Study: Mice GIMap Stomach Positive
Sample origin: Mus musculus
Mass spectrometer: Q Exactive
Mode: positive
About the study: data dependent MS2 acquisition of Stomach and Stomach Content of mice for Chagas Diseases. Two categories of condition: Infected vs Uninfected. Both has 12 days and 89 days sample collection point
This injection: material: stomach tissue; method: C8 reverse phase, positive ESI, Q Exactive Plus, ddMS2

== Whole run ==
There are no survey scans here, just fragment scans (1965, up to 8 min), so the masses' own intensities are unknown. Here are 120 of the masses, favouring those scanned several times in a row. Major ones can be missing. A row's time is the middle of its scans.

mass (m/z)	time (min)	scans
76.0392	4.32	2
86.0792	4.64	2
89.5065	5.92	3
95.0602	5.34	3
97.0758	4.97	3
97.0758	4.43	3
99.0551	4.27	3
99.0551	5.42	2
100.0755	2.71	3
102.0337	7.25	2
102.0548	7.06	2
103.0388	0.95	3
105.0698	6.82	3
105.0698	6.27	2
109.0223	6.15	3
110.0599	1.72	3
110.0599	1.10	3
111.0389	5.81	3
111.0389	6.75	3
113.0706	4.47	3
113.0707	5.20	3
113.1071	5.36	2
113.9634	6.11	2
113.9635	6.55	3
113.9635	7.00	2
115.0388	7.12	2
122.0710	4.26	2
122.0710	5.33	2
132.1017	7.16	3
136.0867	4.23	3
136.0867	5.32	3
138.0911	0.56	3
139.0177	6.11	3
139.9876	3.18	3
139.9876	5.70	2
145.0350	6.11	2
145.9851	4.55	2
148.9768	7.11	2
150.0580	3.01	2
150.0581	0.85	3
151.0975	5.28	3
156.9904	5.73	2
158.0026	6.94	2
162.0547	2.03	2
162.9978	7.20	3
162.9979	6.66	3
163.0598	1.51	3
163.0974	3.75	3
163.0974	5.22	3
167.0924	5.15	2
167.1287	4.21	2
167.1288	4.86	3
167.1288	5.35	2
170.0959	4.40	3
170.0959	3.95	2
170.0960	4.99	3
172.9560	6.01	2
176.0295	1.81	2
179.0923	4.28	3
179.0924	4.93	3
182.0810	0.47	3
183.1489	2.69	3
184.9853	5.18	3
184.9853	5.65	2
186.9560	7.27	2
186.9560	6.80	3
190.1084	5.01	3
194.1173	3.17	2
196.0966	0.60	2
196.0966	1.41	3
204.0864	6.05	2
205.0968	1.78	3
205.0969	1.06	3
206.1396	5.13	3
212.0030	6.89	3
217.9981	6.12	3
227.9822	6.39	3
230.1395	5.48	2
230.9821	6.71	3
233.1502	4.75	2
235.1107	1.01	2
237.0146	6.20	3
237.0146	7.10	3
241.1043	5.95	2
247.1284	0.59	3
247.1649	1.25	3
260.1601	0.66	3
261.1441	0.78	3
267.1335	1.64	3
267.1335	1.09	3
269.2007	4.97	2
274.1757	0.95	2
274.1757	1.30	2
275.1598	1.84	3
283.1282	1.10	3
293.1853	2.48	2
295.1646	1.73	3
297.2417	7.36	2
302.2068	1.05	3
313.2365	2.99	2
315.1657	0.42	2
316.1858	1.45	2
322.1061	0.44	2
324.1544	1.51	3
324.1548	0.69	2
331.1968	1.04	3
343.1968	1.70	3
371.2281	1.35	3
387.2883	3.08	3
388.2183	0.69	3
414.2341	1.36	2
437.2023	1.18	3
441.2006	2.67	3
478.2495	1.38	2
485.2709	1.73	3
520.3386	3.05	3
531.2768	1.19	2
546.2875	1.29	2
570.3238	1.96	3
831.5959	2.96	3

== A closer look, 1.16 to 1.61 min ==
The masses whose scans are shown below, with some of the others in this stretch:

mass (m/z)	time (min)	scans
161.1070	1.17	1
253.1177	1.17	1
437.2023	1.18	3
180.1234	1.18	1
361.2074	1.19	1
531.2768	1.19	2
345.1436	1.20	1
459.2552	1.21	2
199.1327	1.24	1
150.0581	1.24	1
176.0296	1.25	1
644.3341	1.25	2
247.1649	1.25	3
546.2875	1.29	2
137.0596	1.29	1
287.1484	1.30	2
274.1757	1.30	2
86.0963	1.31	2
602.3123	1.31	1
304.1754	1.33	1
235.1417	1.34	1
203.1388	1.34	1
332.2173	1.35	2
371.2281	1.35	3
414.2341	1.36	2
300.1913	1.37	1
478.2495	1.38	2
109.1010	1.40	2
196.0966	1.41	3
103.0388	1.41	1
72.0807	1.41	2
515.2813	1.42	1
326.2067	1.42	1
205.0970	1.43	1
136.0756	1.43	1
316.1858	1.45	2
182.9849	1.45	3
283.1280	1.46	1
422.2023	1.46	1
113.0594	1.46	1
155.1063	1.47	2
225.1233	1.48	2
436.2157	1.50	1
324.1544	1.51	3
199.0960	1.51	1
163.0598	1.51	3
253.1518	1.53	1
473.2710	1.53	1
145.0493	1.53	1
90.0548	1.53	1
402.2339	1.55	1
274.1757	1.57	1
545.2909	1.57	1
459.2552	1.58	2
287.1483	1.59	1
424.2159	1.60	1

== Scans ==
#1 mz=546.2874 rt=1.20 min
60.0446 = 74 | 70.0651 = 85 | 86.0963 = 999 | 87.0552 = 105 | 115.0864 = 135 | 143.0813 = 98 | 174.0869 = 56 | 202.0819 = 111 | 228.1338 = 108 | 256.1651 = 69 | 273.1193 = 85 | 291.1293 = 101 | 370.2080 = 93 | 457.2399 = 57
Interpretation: Assigned ions: 202.0819 C7H12N3O4+, 115.0864 C5H11N2O+, 86.0963 C5H12N+. Likely formula C22H39N7O9 ([M+H]+, ion C22H40N7O9+). Confidence 0.98.
Possible structures for C22H39N7O9 [M+H]+ (probability):
CC(C)CC(NC(=O)C(C)NC(=O)C(C)N)C(=O)NC(CC(N)=O)C(=O)NC(CO)C(=O)NC(C)C(=O)O (in silico) 14%
none of these 86%

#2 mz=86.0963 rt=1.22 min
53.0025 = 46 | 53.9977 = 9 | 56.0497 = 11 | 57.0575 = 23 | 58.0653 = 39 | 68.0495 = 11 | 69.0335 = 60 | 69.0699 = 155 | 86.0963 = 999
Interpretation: Ion formula C5H12N+; adduct and structure open. May be an in-source fragment. Confidence 1.00.

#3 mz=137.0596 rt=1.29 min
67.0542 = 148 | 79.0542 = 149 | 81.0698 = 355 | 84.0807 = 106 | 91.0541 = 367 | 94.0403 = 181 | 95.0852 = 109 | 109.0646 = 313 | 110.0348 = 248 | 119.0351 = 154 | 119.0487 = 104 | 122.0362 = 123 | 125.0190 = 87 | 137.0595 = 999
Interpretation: Precursor loses H2O to 119.0487, CO to 109.0646, CH2O2 to 91.0541. By mass alone: 110.0348 C4H4N3O+, 109.0646 C7H9O+, 91.0541 C7H7+, 81.0698 C6H9+, 79.0542 C6H7+. Often a marker: 91.0541 (benzyl or tropylium); isomers are possible.

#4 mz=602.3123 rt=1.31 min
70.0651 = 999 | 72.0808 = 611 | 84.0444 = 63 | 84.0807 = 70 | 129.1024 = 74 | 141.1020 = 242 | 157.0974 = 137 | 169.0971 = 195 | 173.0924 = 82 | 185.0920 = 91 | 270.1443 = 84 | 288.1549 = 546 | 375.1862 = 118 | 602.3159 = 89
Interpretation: Peaks explained: 288.1549 C12H22N3O5+, 141.1020 C7H13N2O+, 72.0808 C4H10N+, 70.0651 C4H8N+. Likely formula C25H43N7O10 ([M+H]+, ion C25H44N7O10+). Confidence 0.99.

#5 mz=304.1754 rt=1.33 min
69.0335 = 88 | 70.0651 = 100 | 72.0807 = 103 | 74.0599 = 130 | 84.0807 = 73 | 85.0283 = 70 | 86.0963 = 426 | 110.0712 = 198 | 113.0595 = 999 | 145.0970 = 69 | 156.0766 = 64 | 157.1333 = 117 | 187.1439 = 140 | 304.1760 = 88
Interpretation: Assigned product ions: 113.0595 C6H9O2+, 85.0283 C4H5O2+, 69.0335 C4H5O+. Ion formula C14H26NO6+; adduct and structure open. Confidence 0.96.

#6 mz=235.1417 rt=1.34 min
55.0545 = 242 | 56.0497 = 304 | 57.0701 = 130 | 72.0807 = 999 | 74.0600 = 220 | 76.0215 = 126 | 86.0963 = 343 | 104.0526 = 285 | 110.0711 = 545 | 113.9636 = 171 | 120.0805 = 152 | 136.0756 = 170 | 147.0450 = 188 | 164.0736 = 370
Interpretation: Ion formula C11H20N2NaO2+; adduct and structure open. This ion alone may not settle the call. Confidence 0.94.

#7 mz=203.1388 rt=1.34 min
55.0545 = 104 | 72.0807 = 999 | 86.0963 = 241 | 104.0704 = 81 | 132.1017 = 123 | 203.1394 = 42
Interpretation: Peaks explained: 86.0963 C5H12N+, 72.0807 C4H10N+. Likely formula C9H18N2O3 ([M+H]+, ion C9H19N2O3+). Confidence 0.99.

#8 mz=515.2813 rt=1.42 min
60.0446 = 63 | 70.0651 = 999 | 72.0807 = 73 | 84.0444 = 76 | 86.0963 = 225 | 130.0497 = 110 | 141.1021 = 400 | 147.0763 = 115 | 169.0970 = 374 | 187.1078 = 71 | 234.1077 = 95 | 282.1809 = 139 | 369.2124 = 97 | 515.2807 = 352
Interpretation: Assigned product ions: 169.0970 C8H13N2O2+, 141.1021 C7H13N2O+, 70.0651 C4H8N+. Likely formula C22H38N6O8 ([M+H]+, ion C22H39N6O8+). Confidence 0.99.
Possible structures for C22H38N6O8 [M+H]+ (probability):
CC(C)CC(NC(=O)C(C)NC(=O)C1CCCN1)C(=O)NC(CO)C(=O)NC(CCC(N)=O)C(=O)O (in silico) 15%
none of these 85%

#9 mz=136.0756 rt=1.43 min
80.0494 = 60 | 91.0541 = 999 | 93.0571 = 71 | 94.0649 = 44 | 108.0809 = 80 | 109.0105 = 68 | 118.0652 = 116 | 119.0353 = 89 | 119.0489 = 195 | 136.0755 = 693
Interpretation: Fragment formulas: 119.0489 C8H7O+, 118.0652 C8H8N+, 91.0541 C7H7+. Ion formula C8H10NO+; adduct and structure open. Confidence 1.00. Likely class: Benzene and substituted derivatives.

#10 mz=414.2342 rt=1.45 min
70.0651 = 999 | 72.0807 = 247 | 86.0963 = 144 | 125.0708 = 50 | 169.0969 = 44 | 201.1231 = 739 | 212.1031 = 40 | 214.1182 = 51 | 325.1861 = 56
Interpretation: Fragments: 201.1231 C9H17N2O3+, 70.0651 C4H8N+. Likely formula C18H31N5O6 ([M+H]+, ion C18H32N5O6+). Confidence 0.72.

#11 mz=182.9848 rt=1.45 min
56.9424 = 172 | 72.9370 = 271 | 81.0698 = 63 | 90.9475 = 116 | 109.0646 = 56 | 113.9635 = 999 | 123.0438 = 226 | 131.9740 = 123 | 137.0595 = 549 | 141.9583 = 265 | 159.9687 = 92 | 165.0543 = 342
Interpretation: Likely inorganic or metal-containing ion. Confidence 0.80.

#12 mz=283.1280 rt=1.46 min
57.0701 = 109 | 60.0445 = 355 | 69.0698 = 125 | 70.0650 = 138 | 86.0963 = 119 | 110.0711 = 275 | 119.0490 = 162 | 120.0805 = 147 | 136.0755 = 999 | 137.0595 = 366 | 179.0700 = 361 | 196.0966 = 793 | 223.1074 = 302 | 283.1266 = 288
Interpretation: Likely formula C13H18N2O5 ([M+H]+, ion C13H19N2O5+). Confidence 1.00. Likely class: Carboxylic acids and derivatives.
Possible structures for C13H18N2O5 [M+H]+ (probability):
COC(=O)C(Cc1ccc(O)cc1)NC(=O)C(N)CO (in silico) 22%
none of these 78%

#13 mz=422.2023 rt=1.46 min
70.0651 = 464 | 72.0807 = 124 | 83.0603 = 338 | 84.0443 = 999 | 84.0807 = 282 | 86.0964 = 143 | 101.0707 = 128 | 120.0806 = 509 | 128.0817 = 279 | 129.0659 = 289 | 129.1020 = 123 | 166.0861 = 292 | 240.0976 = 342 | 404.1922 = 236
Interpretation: Precursor loses H2O to 404.1922. Likely Gln-Gln-Phe, NC(=O)CCC(N)C(=O)NC(CCC(N)=O)C(=O)NC(Cc1ccccc1)C(=O)O or a close isomer (C19H27N5O6, [M+H]+). Confidence 0.71.

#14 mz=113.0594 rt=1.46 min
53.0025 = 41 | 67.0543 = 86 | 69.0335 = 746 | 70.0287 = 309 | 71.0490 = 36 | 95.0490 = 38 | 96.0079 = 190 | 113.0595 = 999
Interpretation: Fragment formulas: 95.0490 C6H7O+, 71.0490 C4H7O+, 69.0335 C4H5O+, 67.0543 C5H7+, 53.0025 C3HO+. Ion formula C6H9O2+; adduct and structure open. Confidence 1.00.

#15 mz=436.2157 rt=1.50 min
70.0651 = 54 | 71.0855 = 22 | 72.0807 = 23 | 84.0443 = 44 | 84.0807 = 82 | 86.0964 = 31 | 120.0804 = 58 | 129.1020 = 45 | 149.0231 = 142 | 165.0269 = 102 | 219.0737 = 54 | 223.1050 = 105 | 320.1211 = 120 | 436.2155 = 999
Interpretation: Likely formula C18H31N5O6 ([M+Na]+, ion C18H31N5NaO6+). This ion alone may not settle the call. Confidence 0.90.

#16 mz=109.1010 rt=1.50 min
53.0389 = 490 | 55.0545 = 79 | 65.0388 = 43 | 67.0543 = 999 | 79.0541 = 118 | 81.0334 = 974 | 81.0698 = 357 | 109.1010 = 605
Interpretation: Assigned ions: 67.0543 C5H7+, 53.0389 C4H5+. Ion formula C8H13+; adduct and structure open. Confidence 1.00.

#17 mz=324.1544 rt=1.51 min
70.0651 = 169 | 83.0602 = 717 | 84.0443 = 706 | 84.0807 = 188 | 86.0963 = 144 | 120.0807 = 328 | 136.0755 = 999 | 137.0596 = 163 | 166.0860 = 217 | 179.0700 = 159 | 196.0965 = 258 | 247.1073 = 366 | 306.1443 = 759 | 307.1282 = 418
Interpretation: Assigned ions: 307.1282 C15H19N2O5+, 306.1443 C15H20N3O4+, 247.1073 C13H15N2O3+, 136.0755 C8H10NO+, 84.0443 C4H6NO+, 83.0602 C4H7N2+. Likely formula C15H21N3O5 ([M+H]+, ion C15H22N3O5+). Confidence 1.00.
Possible structures for C15H21N3O5 [M+H]+ (probability):
COC(=O)C(Cc1ccc(O)cc1)NC(=O)C(N)CCC(N)=O (in silico) 22%
none of these 78%

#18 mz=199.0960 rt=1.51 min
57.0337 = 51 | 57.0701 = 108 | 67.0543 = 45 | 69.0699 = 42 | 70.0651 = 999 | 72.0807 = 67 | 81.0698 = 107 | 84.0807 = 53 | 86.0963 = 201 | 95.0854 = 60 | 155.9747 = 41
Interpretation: By mass alone: 95.0854 C7H11+, 81.0698 C6H9+, 70.0651 C4H8N+, 57.0701 C4H9+, 57.0337 C3H5O+. Often a marker: 70.0651 (proline immonium); isomers are possible.

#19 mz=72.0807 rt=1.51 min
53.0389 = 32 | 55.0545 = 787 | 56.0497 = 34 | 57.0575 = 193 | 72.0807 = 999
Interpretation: Precursor loses NH3 to 55.0545. Fragments: 56.0497 C3H6N+, 55.0545 C4H7+. Ion formula C4H10N+; adduct and structure open. May be an in-source fragment. Confidence 1.00.

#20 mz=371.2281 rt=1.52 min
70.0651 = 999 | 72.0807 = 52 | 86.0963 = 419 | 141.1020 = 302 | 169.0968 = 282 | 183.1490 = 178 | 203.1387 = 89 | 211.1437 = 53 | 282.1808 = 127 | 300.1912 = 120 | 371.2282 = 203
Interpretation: Peaks explained: 169.0968 C8H13N2O2+, 141.1020 C7H13N2O+, 86.0963 C5H12N+, 70.0651 C4H8N+. Likely formula C17H30N4O5 ([M+H]+, ion C17H31N4O5+). Confidence 1.00. Likely class: Polypeptides.
Possible structures for C17H30N4O5 [M+H]+ (probability):
CCC(C)C(NC(=O)C1CCCN1C(=O)C(C)N)C(=O)NC(C)C(=O)O (in silico) 19%
none of these 81%

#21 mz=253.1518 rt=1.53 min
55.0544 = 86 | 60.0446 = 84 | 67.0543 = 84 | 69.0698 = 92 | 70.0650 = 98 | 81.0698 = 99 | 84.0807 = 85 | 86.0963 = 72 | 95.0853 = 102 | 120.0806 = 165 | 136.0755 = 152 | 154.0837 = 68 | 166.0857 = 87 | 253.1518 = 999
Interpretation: Assigned ions: 136.0755 C8H10NO+, 120.0806 C8H10N+, 95.0853 C7H11+, 81.0698 C6H9+. Likely formula C11H22N2O3 ([M+Na]+, ion C11H22N2NaO3+). Confidence 0.83.

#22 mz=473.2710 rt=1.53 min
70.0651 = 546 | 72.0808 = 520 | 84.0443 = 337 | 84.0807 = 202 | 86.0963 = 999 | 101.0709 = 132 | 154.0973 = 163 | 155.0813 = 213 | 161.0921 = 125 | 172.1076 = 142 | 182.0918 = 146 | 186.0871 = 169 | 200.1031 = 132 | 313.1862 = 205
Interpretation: Assigned product ions: 86.0963 C5H12N+, 70.0651 C4H8N+. Likely formula C20H36N6O7 ([M+H]+, ion C20H37N6O7+). Confidence 0.97.
Possible structures for C20H36N6O7 [M+H]+ (probability):
CCC(C)C(NC(=O)C(C)NC(=O)C(N)CCC(N)=O)C(=O)NC(C)C(=O)NC(C)C(=O)O (in silico) 17%
none of these 83%

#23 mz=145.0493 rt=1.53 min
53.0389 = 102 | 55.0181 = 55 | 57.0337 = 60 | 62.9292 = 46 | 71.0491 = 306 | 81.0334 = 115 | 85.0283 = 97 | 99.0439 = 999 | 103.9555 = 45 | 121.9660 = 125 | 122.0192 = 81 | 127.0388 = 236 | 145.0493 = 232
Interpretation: Assigned ions: 99.0439 C5H7O2+, 71.0491 C4H7O+. Ion formula C6H9O4+; adduct and structure open. Confidence 1.00.

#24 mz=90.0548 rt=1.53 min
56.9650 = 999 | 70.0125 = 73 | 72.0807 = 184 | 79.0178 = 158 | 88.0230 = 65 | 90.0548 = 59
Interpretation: Ion formula C3H8NO2+; adduct and structure open. A better scan would help confirm this. Much of the strong signal is not assigned to this ion.

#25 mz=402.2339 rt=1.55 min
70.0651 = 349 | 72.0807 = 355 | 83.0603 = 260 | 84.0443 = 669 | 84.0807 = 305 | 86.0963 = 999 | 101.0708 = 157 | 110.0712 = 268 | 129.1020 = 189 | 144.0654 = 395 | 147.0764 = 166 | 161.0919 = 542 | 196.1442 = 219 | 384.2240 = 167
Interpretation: Fragment formulas: 161.0919 C6H13N2O3+, 144.0654 C6H10NO3+, 86.0963 C5H12N+, 84.0443 C4H6NO+. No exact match. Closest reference: glutaminylleucyllysine, CC(C)CC(NC(=O)C(N)CCC(N)=O)C(=O)NC(CCCCN)C(=O)O ([M+H]+ 388.2554), shifted by +13.9793 (+O -H2). Likely C17H31N5O6, observed as [M+H]+. The formula is firmer than the structure.

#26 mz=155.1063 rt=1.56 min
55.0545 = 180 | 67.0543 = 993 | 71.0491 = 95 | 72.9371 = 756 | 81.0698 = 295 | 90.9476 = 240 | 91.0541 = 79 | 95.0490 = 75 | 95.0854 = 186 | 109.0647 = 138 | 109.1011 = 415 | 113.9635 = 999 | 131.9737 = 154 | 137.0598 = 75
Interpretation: Precursor loses CH2O2 to 109.1011, C2H6O to 109.0647, C2H4O2 to 95.0854. Assigned ions: 109.1011 C8H13+, 109.0647 C7H9O+, 95.0854 C7H11+, 81.0698 C6H9+, 67.0543 C5H7+, 55.0545 C4H7+. Likely formula C9H14O2 ([M+H]+, ion C9H15O2+). Confidence 0.90.
Possible structures for C9H14O2 [M+H]+ (probability):
2-nonen-4-olide, CCCCCC1C=CC(=O)O1 12%
none of these 88%

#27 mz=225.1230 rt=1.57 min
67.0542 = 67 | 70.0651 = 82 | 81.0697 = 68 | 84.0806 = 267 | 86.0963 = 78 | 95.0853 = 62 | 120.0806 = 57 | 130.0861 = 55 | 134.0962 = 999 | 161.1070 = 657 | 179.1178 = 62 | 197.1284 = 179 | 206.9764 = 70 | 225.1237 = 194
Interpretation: Fragments: 161.1070 C10H13N2+, 134.0962 C9H12N+, 84.0806 C5H10N+. Ion formula C11H17N2O3+; adduct and structure open. Confidence 0.96.

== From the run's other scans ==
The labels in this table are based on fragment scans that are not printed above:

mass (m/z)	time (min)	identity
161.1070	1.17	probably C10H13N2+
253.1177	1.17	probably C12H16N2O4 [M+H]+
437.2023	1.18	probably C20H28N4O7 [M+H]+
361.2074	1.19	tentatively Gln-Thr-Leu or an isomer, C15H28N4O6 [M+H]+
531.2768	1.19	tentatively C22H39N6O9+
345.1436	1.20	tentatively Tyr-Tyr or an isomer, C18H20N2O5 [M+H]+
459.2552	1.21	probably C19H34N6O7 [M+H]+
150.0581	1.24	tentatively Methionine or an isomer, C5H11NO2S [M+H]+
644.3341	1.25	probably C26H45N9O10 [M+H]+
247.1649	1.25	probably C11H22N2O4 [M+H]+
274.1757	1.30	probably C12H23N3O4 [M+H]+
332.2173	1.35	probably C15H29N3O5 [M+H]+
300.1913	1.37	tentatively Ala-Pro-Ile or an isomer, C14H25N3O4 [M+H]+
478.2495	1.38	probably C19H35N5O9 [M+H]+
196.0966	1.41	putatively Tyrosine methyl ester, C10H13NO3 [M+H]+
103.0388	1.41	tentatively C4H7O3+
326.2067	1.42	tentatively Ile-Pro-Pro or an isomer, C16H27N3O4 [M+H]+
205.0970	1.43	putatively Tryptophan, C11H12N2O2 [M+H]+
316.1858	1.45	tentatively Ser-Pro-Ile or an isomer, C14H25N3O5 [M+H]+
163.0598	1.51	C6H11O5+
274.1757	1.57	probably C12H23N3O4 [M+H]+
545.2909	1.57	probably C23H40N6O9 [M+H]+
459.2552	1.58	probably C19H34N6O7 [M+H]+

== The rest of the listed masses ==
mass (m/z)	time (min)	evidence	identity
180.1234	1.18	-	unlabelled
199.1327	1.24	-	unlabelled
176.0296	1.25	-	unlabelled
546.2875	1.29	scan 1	probably C22H39N7O9 [M+H]+
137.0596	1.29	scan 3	unlabelled
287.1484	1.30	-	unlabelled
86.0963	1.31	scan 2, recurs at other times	C5H12N+ (perhaps background, or a peak's tail)
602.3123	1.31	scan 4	probably C25H43N7O10 [M+H]+
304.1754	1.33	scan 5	C14H26NO6+
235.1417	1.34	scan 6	probably C11H20N2NaO2+
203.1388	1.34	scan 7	probably C9H18N2O3 [M+H]+
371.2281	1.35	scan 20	probably C17H30N4O5 [M+H]+
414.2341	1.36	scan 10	probably C18H31N5O6 [M+H]+
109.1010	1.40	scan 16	C8H13+
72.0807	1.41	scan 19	C4H10N+
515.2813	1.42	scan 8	probably C22H38N6O8 [M+H]+
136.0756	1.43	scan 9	C8H10NO+
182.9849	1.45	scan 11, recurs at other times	probably an inorganic or metal-containing ion (perhaps background, or a peak's tail)
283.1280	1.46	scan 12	probably C13H18N2O5 [M+H]+
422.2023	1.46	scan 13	likely Gln-Gln-Phe or an isomer, C19H27N5O6 [M+H]+
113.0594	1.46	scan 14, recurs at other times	C6H9O2+ (perhaps background, or a peak's tail)
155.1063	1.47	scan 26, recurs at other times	probably C9H14O2 [M+H]+ (perhaps background, or a peak's tail)
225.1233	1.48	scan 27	C11H17N2O3+
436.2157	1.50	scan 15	probably C18H31N5O6 [M+Na]+
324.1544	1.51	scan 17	probably C15H21N3O5 [M+H]+
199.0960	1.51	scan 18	unlabelled
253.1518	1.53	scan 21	probably C11H22N2O3 [M+Na]+
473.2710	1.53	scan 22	probably C20H36N6O7 [M+H]+
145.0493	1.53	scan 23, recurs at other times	C6H9O4+ (perhaps background, or a peak's tail)
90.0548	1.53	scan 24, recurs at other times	probably C3H8NO2+ (the spectrum may be mixed) (perhaps background, or a peak's tail)
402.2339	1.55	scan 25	probably C17H31N5O6 [M+H]+
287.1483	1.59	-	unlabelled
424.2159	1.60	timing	probably [M+Na]+ of the molecule that gives 402.2339 (C17H31N5O6)

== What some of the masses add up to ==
- At 1.55 min, 2 masses probably come from one molecule, C17H31N5O6: 402.2339 [M+H]+ and 424.2159 [M+Na]+.